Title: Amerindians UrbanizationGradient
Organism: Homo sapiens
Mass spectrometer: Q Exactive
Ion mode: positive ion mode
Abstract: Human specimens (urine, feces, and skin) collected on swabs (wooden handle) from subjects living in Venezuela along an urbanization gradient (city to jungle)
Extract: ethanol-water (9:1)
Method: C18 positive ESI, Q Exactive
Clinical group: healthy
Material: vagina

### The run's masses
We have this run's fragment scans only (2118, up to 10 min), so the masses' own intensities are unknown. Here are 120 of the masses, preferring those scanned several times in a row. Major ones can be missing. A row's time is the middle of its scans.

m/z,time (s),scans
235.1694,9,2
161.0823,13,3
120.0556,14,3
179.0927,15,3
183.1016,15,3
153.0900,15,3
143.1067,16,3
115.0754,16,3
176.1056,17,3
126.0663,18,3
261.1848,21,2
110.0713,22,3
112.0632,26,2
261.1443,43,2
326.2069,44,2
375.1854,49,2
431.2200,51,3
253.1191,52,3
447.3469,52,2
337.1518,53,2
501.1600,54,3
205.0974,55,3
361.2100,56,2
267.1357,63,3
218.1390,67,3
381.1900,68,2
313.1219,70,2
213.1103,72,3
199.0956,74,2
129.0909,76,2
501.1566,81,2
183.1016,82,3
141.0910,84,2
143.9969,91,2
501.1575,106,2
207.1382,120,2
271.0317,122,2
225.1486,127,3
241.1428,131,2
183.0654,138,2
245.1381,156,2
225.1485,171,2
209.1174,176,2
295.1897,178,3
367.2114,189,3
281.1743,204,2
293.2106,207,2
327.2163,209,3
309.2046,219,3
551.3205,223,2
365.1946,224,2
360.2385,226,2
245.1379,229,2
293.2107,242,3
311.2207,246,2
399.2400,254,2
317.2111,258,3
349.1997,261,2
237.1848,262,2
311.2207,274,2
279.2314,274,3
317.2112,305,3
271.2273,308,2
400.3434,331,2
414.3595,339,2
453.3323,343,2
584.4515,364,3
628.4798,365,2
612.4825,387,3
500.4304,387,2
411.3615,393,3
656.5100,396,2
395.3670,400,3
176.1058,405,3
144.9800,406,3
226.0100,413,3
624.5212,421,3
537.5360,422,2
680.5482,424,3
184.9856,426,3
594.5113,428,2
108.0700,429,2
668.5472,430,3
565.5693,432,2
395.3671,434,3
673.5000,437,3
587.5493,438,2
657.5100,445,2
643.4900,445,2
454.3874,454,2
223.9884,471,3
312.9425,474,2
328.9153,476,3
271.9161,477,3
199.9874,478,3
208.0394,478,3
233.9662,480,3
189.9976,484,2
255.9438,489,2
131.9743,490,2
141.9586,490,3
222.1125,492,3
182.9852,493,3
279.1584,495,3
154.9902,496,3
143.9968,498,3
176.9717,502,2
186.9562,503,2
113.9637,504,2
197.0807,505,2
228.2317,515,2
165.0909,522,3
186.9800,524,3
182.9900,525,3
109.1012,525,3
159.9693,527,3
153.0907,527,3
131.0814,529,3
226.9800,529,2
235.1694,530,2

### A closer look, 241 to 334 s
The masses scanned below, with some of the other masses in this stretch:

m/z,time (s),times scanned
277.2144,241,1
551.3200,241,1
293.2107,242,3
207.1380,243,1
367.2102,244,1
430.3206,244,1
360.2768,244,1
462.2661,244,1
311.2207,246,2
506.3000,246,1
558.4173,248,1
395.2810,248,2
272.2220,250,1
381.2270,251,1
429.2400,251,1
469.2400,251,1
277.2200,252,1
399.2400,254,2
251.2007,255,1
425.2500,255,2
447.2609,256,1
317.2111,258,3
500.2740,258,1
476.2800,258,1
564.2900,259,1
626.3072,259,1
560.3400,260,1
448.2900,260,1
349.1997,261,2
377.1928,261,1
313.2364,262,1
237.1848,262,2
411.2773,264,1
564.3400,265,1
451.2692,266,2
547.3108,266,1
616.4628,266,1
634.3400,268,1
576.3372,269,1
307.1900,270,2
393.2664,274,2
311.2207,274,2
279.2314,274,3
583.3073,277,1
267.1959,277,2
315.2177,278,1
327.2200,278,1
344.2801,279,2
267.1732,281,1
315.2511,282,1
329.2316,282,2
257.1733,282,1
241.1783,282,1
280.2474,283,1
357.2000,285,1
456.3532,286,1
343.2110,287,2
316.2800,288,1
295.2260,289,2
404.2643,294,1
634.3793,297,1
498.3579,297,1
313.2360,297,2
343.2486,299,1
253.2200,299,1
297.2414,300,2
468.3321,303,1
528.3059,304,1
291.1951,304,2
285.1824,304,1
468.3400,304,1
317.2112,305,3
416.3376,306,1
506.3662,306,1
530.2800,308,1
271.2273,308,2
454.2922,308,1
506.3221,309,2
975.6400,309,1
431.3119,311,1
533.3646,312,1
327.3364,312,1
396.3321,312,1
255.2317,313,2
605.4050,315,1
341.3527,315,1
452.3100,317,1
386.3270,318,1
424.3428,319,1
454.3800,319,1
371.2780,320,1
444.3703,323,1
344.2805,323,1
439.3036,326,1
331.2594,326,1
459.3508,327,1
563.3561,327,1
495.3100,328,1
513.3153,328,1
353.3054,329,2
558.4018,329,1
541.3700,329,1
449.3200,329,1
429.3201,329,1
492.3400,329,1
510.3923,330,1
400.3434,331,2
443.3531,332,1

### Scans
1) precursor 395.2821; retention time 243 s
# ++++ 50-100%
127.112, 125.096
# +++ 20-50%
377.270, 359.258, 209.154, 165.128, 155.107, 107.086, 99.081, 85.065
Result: Mass differences fit H2O to 377.270. Small ions: 107.086 C8H11+. Candidate ion formulas, none certain: C20H43O5S+, score 0.15; C22H40N2O2P+, score 0.11. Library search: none.

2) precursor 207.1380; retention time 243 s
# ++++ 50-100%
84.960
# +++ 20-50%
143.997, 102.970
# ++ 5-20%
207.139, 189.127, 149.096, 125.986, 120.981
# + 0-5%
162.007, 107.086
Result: Ion formula C13H19O2+; adduct and structure open. This scan alone may not settle the call. Much of the strong signal is not assigned to this ion.

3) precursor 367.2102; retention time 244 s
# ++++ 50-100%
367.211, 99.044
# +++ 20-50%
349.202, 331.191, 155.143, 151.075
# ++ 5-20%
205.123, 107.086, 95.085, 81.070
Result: Ion formula probably C20H31O6+. This scan alone may not settle the call. Confidence 0.89.
Assigned peaks:
- 81.070 C6H9+
- 95.085 C7H11+
- 99.044 C5H7O2+
- 107.086 C8H11+
- 151.075 C9H11O2+
- 155.143 C10H19O+
- 205.123 C13H17O2+
- 331.191 C20H27O4+ (2 H2O lost)
- 349.202 C20H29O5+ (H2O lost)
- 367.211 C20H31O6+ precursor

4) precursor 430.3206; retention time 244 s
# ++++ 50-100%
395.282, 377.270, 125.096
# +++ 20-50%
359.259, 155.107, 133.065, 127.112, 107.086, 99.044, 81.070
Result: Mass differences fit H2O + NH3 to 395.282. Small ions: 107.086 C8H11+, 81.070 C6H9+. No formula scored well. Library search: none.

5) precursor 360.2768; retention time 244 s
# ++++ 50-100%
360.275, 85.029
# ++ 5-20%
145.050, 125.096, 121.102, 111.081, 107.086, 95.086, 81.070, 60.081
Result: Ion C19H38NO5+, likely [M+H]+ of C19H37NO5; structure open. Confidence 0.92. Likely class: Fatty Acyls.
Assigned peaks:
- 60.081 C3H10N+
- 81.070 C6H9+
- 85.029 C4H5O2+
- 95.086 C7H11+
- 107.086 C8H11+
- 111.081 C7H11O+
- 125.096 C8H13O+
- 145.050 C6H9O4+
- 360.275 C19H38NO5+ precursor

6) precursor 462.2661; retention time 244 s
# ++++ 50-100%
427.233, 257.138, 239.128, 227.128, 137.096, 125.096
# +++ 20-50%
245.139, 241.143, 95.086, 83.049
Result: Small ions: 95.086 C7H11+. No formula scored well. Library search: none.

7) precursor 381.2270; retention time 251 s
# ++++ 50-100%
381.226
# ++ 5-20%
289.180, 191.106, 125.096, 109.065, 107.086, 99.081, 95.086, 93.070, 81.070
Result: Ion formula probably C21H33O6+. Confidence 0.64.
Assigned peaks:
- 81.070 C6H9+
- 93.070 C7H9+
- 95.086 C7H11+
- 99.081 C6H11O+
- 107.086 C8H11+
- 109.065 C7H9O+
- 125.096 C8H13O+
- 191.106 C12H15O2+
- 289.180 C18H25O3+ (C3H8O3 lost)
- 381.226 C21H33O6+ precursor

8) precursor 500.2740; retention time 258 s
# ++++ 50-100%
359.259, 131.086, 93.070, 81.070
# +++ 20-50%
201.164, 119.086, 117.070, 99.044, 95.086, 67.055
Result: Ion formula C25H43NO7P+; adduct and structure open. Confidence 1.00. Likely class: Glycerophospholipids.
Assigned peaks:
- 67.055 C5H7+
- 81.070 C6H9+
- 93.070 C7H9+
- 95.086 C7H11+
- 99.044 C5H7O2+
- 117.070 C9H9+
- 119.086 C9H11+
- 131.086 C10H11+
- 201.164 C15H21+
- 359.259 C23H35O3+

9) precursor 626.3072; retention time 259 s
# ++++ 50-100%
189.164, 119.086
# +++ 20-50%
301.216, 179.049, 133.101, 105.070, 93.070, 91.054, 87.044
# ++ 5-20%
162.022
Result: LTC4, C30H47N3O9S, [M+H]+, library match (level 2). SMILES CCCCCC=CCC=CC=CC=CC(SCC(N=C(O)CCC(N)C(=O)O)C(O)=NCC(=O)O)C(O)CCCC(=O)O Chain isomers are possible. (Organic acids and derivatives / Carboxylic acids and derivatives).
Assigned peaks:
- 87.044 C4H7O2+
- 91.054 C7H7+
- 93.070 C7H9+
- 105.070 C8H9+
- 119.086 C9H11+
- 162.022 C5H8NO3S+
- 189.164 C14H21+
- 301.216 C20H29O2+

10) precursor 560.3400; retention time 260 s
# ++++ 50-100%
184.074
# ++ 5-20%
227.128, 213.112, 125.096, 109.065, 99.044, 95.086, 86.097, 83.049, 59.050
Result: Small ions: 125.096 C8H13O+, 95.086 C7H11+, 86.097 C5H12N+, 59.050 C3H7O+. No formula scored well. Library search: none.

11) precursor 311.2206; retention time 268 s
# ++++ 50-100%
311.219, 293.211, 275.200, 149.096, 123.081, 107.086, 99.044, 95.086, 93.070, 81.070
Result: Tentative: FA 18:2;O3 (C18H32O5, [M+H-H2O]+). Compound class: fatty acid.
Assigned peaks:
- 81.070 C6H9+
- 93.070 C7H9+
- 95.086 C7H11+
- 107.086 C8H11+
- 123.081 C8H11O+
- 149.096 C10H13O+
- 275.200 C18H27O2+ (2 H2O lost)
- 293.211 C18H29O3+ (H2O lost)
- 311.219 C18H31O4+ precursor

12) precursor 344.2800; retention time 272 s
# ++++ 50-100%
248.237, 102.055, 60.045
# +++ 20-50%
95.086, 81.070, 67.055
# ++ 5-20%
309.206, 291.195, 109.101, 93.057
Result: Ion formula probably C19H38NO4+. Confidence 0.75.
Assigned peaks:
- 60.045 C2H6NO+
- 67.055 C5H7+
- 81.070 C6H9+
- 93.057 C6H7N+•
- 95.086 C7H11+
- 102.055 C4H8NO2+
- 109.101 C8H13+
- 248.237 C17H30N+

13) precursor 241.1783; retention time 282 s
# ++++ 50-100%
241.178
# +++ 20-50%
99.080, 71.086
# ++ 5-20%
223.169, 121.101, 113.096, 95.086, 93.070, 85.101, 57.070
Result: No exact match. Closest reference: 8-hydroxy-8-(3-octyloxiran-2-yl)octanoic acid, CCCCCCCCC1OC1C(O)CCCCCCC(=O)O ([M+H-H2O]+ 297.2424), shifted by -56.0626 (-C4H8). That gives C14H25O3+. The scaffold is a hypothesis.
Assigned peaks:
- 57.070 C4H9+
- 71.086 C5H11+
- 85.101 C6H13+
- 93.070 C7H9+
- 95.086 C7H11+
- 99.080 C6H11O+
- 223.169 C14H23O2+ (H2O lost)
- 241.178 C14H25O3+ precursor

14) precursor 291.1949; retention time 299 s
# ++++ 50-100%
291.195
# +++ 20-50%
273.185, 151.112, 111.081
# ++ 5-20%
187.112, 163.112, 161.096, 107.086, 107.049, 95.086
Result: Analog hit: Isopetasol | CC(C)=C1CC2(C)C(=CC1=O)CCC(O)C2C | [M+H]+ | delta +56.0262 | +C3H4O. Formula C18H26O3, [M+H]+. The link is tentative.
Assigned peaks:
- 95.086 C7H11+
- 107.086 C8H11+
- 111.081 C7H11O+
- 151.112 C10H15O+
- 161.096 C11H13O+
- 163.112 C11H15O+
- 187.112 C13H15O+
- 273.185 C18H25O2+ (H2O lost)
- 291.195 C18H27O3+ precursor

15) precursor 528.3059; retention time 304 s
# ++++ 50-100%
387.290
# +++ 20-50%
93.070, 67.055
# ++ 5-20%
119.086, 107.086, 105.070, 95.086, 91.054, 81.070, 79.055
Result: lysophosphatidylethanolamine; LPE 22:5; C27H46NO7P; [M+H]+.
Assigned peaks:
- 67.055 C5H7+
- 79.055 C6H7+
- 81.070 C6H9+
- 91.054 C7H7+
- 93.070 C7H9+
- 95.086 C7H11+
- 105.070 C8H9+
- 107.086 C8H11+
- 119.086 C9H11+
- 387.290 C25H39O3+

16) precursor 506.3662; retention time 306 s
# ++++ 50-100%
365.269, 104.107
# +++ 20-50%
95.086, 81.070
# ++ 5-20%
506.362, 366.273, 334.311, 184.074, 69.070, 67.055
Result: Ion formula probably C24H53NNaO8+. This ion alone may not settle the call. Confidence 0.81.
Assigned peaks:
- 67.055 C5H7+
- 69.070 C5H9+
- 81.070 C6H9+
- 95.086 C7H11+
- 104.107 C5H14NO+
- 334.311 C22H40NO+
- 365.269 C22H37O4+
- 506.362 C24H53NNaO8+ precursor

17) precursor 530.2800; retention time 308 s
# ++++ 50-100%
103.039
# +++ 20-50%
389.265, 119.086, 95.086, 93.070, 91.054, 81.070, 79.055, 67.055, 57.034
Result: Candidate ion formulas, none certain: C22H44NO13+, score 0.67. If right, neutral C22H40O13, [M+NH4]+. Assuming C22H44NO13+: assigned product ions: 119.086 C9H11+, 103.039 C4H7O3+, 95.086 C7H11+, 93.070 C7H9+, 91.054 C7H7+, 81.070 C6H9+, 79.055 C6H7+, 67.055 C5H7+, 57.034 C3H5O+. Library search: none.

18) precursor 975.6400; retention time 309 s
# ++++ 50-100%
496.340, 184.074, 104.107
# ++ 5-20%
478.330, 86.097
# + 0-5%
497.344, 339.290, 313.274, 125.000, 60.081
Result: Small ions: 104.107 C5H14NO+, 86.097 C5H12N+. No formula scored well. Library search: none.

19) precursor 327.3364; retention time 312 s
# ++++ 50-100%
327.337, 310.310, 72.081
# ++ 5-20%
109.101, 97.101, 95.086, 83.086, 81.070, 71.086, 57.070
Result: C20H42N2O, seen as [M+H]+. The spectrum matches palmitoylputrescine, CCCCCCCCCCCCCCCC(=O)NCCCCN (MSI level 2). The spectrum does not place double bonds or branches. Belongs to Lipids and lipid-like molecules > Fatty Acyls.
Assigned peaks:
- 57.070 C4H9+
- 71.086 C5H11+
- 72.081 C4H10N+
- 81.070 C6H9+
- 83.086 C6H11+
- 95.086 C7H11+
- 97.101 C7H13+
- 109.101 C8H13+
- 310.310 C20H40NO+ (NH3 lost)
- 327.337 C20H43N2O+ precursor

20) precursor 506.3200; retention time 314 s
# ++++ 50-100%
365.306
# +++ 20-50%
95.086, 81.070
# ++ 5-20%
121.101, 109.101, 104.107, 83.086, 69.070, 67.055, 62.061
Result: [M+H]+ of LPE 20:2, C25H48NO7P. Confidence 0.92.
Assigned peaks:
- 62.061 C2H8NO+
- 67.055 C5H7+
- 69.070 C5H9+
- 81.070 C6H9+
- 83.086 C6H11+
- 95.086 C7H11+
- 104.107 C5H14NO+
- 109.101 C8H13+
- 365.306 C23H41O3+

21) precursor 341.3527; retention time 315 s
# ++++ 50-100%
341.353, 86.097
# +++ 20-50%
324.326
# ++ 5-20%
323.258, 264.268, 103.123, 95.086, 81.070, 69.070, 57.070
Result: Ion C21H45N2O+, likely [M+H]+ of C21H44N2O; structure open. Confidence 0.96. Likely class: Fatty Acyls.
Assigned peaks:
- 57.070 C4H9+
- 69.070 C5H9+
- 81.070 C6H9+
- 86.097 C5H12N+
- 95.086 C7H11+
- 103.123 C5H15N2+
- 264.268 C18H34N+
- 324.326 C21H42NO+ (NH3 lost)
- 341.353 C21H45N2O+ precursor
Structure candidates for C21H44N2O [M+H]+, most likely first:
- N-(5-aminopentyl)hexadecanamide, CCCCCCCCCCCCCCCC(=O)NCCCCCN (in silico), p=11%
- something else, p=89%

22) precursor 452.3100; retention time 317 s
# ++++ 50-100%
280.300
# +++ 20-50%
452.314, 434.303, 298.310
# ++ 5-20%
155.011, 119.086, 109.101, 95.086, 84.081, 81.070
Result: [M+H]+ of LPE O-17:1, C22H46NO6P. Confidence 0.93.
Assigned peaks:
- 81.070 C6H9+
- 84.081 C5H10N+
- 95.086 C7H11+
- 109.101 C8H13+
- 119.086 C9H11+
- 155.011 C3H8O5P+
- 280.300 C19H38N+
- 298.310 C19H40NO+
- 434.303 C22H45NO5P+ (H2O lost)
- 452.314 C22H47NO6P+ precursor

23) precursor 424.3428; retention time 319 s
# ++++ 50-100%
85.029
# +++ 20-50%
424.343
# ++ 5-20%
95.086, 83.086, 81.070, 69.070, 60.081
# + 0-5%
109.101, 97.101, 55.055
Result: Ion formula C25H46NO4+; adduct and structure open. Confidence 1.00. Likely class: Fatty Acyls.
Assigned peaks:
- 60.081 C3H10N+
- 69.070 C5H9+
- 81.070 C6H9+
- 83.086 C6H11+
- 85.029 C4H5O2+
- 95.086 C7H11+
- 97.101 C7H13+
- 109.101 C8H13+
- 424.343 C25H46NO4+ precursor

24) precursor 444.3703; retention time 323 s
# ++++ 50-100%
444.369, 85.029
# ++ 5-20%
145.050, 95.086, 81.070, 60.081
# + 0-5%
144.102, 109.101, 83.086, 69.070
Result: Level 3: CAR 18:0;O | C25H49NO5 | [M+H]+.
Assigned peaks:
- 60.081 C3H10N+
- 69.070 C5H9+
- 81.070 C6H9+
- 85.029 C4H5O2+
- 95.086 C7H11+
- 109.101 C8H13+
- 144.102 C7H14NO2+
- 145.050 C6H9O4+
- 444.369 C25H50NO5+ precursor

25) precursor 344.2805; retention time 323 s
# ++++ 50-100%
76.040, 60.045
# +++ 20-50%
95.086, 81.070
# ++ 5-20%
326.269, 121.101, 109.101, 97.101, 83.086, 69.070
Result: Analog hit: 3-hydroxyhexadecanoyl glycine | CCCCCCCCCCCCCC(O)CC(=O)NCC(=O)O | [M+H]+ | delta +14.0157 | +CH2. Formula C19H37NO4, [M+H]+. The scaffold is a hypothesis.
Assigned peaks:
- 69.070 C5H9+
- 76.040 C2H6NO2+
- 81.070 C6H9+
- 83.086 C6H11+
- 95.086 C7H11+
- 97.101 C7H13+
- 109.101 C8H13+
- 326.269 C19H36NO3+ (H2O lost)

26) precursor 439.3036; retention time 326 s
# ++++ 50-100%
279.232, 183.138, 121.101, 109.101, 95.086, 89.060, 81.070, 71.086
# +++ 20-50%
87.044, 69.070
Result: Small ions: 109.101 C8H13+, 95.086 C7H11+, 89.060 C4H9O2+, 87.044 C4H7O2+, 81.070 C6H9+, 71.086 C5H11+, 69.070 C5H9+. Candidate ion formulas, none certain: C25H43O6+, score 0.39. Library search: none.

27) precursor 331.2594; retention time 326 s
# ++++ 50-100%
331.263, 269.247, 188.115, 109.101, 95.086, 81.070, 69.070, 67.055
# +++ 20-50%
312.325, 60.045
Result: Ion formula probably C20H36NaO2+. This ion alone may not settle the call. Confidence 0.55.
Assigned peaks:
- 67.055 C5H7+
- 69.070 C5H9+
- 81.070 C6H9+
- 95.086 C7H11+
- 109.101 C8H13+
- 269.247 C17H33O2+ (C3H3Na lost)
- 331.263 C20H36NaO2+ precursor

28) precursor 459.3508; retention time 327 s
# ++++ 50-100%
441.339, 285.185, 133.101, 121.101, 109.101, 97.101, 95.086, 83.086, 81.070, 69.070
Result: Mass differences fit H2O to 441.339. Small ions: 109.101 C8H13+, 97.101 C7H13+, 95.086 C7H11+, 83.086 C6H11+, 81.070 C6H9+, 69.070 C5H9+. No formula scored well. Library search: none.

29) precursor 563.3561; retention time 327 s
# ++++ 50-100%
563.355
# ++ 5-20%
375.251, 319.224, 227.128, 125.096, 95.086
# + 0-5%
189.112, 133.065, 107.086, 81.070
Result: Ion formula probably C30H52NaO8+.
Assigned peaks:
- 81.070 C6H9+
- 95.086 C7H11+
- 107.086 C8H11+
- 125.096 C8H13O+
- 133.065 C9H9O+
- 189.112 C9H17O4+
- 227.128 C12H19O4+
- 319.224 C18H32NaO3+
- 563.355 C30H52NaO8+ precursor

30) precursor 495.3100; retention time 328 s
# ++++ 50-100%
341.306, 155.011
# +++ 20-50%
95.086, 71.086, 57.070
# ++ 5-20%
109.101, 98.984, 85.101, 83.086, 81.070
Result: Ion formula C24H48O8P+; adduct and structure open. Confidence 0.93. Likely class: Glycerophospholipids.
Assigned peaks:
- 57.070 C4H9+
- 71.086 C5H11+
- 81.070 C6H9+
- 83.086 C6H11+
- 85.101 C6H13+
- 95.086 C7H11+
- 98.984 H4O4P+
- 109.101 C8H13+
- 155.011 C3H8O5P+
- 341.306 C21H41O3+

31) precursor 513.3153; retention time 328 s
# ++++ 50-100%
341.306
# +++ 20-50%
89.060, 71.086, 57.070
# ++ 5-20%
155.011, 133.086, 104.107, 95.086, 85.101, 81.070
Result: A weak lead: LPG 18:0, C24H49O9P, [M+H]+. This scan alone may not settle the call. Confidence 0.52.
Assigned peaks:
- 57.070 C4H9+
- 71.086 C5H11+
- 81.070 C6H9+
- 85.101 C6H13+
- 89.060 C4H9O2+
- 95.086 C7H11+
- 155.011 C3H8O5P+
- 341.306 C21H41O3+

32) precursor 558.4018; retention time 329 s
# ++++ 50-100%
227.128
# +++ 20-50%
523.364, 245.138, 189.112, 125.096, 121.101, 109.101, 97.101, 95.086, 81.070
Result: Ion formula probably C30H56NO8+.
Assigned peaks:
- 81.070 C6H9+
- 95.086 C7H11+
- 97.101 C7H13+
- 109.101 C8H13+
- 125.096 C8H13O+
- 189.112 C9H17O4+
- 227.128 C12H19O4+
- 245.138 C12H21O5+
- 523.364 C30H51O7+ (H2O + NH3 lost)

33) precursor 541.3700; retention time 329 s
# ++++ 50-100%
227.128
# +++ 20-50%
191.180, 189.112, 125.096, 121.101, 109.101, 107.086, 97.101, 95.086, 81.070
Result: Ion formula probably C30H53O8+. Confidence 0.56.
Assigned peaks:
- 81.070 C6H9+
- 95.086 C7H11+
- 97.101 C7H13+
- 107.086 C8H11+
- 109.101 C8H13+
- 125.096 C8H13O+
- 189.112 C9H17O4+
- 191.180 C14H23+
- 227.128 C12H19O4+

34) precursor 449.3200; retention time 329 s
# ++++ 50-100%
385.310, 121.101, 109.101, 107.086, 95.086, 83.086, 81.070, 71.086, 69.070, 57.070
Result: Ion formula C26H45N2O2S+; adduct and structure open. This ion alone may not settle the call. Confidence 0.91.
Assigned peaks:
- 57.070 C4H9+
- 69.070 C5H9+
- 71.086 C5H11+
- 81.070 C6H9+
- 83.086 C6H11+
- 95.086 C7H11+
- 107.086 C8H11+
- 109.101 C8H13+
- 385.310 C26H41O2+ (H4N2S lost)

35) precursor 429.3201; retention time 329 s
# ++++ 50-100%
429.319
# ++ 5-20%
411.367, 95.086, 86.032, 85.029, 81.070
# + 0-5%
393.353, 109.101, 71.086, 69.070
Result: Ion formula probably C24H45O6+. Confidence 0.70.
Assigned peaks:
- 69.070 C5H9+
- 71.086 C5H11+
- 81.070 C6H9+
- 85.029 C4H5O2+
- 95.086 C7H11+
- 109.101 C8H13+
- 429.319 C24H45O6+ precursor

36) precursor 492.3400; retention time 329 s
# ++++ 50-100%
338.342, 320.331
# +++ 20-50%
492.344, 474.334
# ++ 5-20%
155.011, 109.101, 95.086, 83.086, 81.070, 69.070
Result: Small ions: 109.101 C8H13+, 95.086 C7H11+, 83.086 C6H11+, 81.070 C6H9+, 69.070 C5H9+. No formula scored well. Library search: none.

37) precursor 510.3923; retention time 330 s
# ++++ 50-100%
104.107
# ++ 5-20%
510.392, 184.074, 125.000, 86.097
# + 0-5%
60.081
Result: LPC O-18:0, C26H56NO6P, [M+H]+ (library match). (ether lysophosphatidylcholine).
Assigned peaks:
- 60.081 C3H10N+
- 86.097 C5H12N+
- 104.107 C5H14NO+
- 125.000 C2H6O4P+
- 184.074 C5H15NO4P+
- 510.392 C26H57NO6P+ precursor

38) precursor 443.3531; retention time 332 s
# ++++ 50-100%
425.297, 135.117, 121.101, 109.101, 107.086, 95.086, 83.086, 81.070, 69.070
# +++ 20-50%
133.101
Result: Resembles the [M+H]+ spectrum of FA 22:1 (m/z 339.3258); the precursor differs by +C7H4O. That gives C29H46O3 ([M+H]+). The scaffold is a hypothesis.
Assigned peaks:
- 69.070 C5H9+
- 81.070 C6H9+
- 83.086 C6H11+
- 95.086 C7H11+
- 107.086 C8H11+
- 109.101 C8H13+
- 135.117 C10H15+

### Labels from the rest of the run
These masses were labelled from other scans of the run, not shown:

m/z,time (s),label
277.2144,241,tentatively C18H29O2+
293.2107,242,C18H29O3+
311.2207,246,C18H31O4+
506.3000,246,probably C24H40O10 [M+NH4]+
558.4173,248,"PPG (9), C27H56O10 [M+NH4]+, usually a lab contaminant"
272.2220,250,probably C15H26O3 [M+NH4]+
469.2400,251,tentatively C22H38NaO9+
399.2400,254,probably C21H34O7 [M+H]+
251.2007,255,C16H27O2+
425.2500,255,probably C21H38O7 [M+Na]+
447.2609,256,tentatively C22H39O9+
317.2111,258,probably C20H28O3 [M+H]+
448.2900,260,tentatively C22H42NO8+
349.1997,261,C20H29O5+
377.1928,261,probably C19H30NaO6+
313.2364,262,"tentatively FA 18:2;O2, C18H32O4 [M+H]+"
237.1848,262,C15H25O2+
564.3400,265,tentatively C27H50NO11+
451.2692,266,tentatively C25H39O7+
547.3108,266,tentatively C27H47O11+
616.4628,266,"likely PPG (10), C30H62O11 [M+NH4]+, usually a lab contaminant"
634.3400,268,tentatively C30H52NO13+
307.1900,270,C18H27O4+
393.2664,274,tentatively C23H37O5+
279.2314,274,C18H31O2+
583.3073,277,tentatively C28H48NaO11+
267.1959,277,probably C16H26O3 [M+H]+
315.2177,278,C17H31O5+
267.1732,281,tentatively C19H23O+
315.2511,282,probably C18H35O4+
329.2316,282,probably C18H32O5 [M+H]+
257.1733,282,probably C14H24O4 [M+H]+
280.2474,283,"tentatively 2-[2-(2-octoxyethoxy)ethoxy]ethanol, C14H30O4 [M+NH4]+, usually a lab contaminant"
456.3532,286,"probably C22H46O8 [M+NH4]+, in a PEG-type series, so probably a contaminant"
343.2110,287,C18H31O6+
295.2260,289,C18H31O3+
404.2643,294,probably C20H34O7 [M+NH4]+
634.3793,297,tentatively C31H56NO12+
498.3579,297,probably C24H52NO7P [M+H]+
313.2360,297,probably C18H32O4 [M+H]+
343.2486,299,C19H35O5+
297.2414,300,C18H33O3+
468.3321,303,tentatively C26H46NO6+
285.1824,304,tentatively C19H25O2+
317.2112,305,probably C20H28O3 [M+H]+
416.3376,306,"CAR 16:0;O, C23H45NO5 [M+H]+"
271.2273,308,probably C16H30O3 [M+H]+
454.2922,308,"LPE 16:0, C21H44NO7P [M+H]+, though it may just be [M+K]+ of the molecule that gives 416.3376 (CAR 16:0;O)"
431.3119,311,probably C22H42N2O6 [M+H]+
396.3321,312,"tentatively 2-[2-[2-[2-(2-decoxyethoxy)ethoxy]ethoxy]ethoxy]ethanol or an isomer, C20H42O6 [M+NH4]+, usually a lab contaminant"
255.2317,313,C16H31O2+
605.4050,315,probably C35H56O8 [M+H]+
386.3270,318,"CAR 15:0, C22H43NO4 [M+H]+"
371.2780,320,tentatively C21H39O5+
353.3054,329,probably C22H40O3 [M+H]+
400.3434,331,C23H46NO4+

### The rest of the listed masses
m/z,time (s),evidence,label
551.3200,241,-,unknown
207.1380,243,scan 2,probably C13H19O2+ (the spectrum may be mixed)
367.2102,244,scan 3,tentatively C20H31O6+
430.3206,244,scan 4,unknown
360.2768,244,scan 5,probably C19H37NO5 [M+H]+
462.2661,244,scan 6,unknown
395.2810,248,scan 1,unknown
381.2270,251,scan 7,tentatively C21H33O6+
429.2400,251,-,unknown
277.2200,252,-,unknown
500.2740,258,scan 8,C25H43NO7P+
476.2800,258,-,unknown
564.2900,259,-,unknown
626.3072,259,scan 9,"putatively LTC4 or an isomer, C30H47N3O9S [M+H]+"
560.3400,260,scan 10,unknown
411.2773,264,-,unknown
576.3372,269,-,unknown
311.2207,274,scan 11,"tentatively FA 18:2;O3 or an isomer, C18H32O5 [M+H-H2O]+"
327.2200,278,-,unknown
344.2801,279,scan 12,tentatively C19H38NO4+
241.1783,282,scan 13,C14H25O3+
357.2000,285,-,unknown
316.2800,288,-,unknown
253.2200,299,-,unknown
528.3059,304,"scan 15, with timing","LPE 22:5, C27H46NO7P [M+H]+, though it may just be [M+Na]+ of the molecule that gives 506.3221 (LPE 20:2)"
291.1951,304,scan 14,probably C18H26O3 [M+H]+
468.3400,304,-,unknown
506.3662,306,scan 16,tentatively C24H53NNaO8+
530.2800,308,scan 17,unknown
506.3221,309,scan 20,"LPE 20:2, C25H48NO7P [M+H]+"
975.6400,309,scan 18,unknown
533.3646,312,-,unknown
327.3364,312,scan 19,"putatively palmitoylputrescine or an isomer, C20H42N2O [M+H]+"
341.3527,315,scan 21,probably C21H44N2O [M+H]+
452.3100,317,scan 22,"LPE O-17:1, C22H46NO6P [M+H]+"
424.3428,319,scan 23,C25H46NO4+
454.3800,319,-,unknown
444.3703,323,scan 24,"CAR 18:0;O, C25H49NO5 [M+H]+"
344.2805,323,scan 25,probably C19H37NO4 [M+H]+
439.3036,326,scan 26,unknown
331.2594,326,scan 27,tentatively C20H36NaO2+
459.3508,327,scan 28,unknown
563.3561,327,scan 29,tentatively C30H52NaO8+
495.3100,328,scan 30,C24H48O8P+
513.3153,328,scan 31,"tentatively LPG 18:0, C24H49O9P [M+H]+"
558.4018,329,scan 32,tentatively C30H56NO8+
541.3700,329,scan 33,tentatively C30H53O8+
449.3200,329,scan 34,probably C26H45N2O2S+
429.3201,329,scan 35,tentatively C24H45O6+
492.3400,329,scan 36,unknown
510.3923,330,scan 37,"putatively LPC O-18:0, C26H56NO6P [M+H]+"
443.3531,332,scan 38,probably C29H46O3 [M+H]+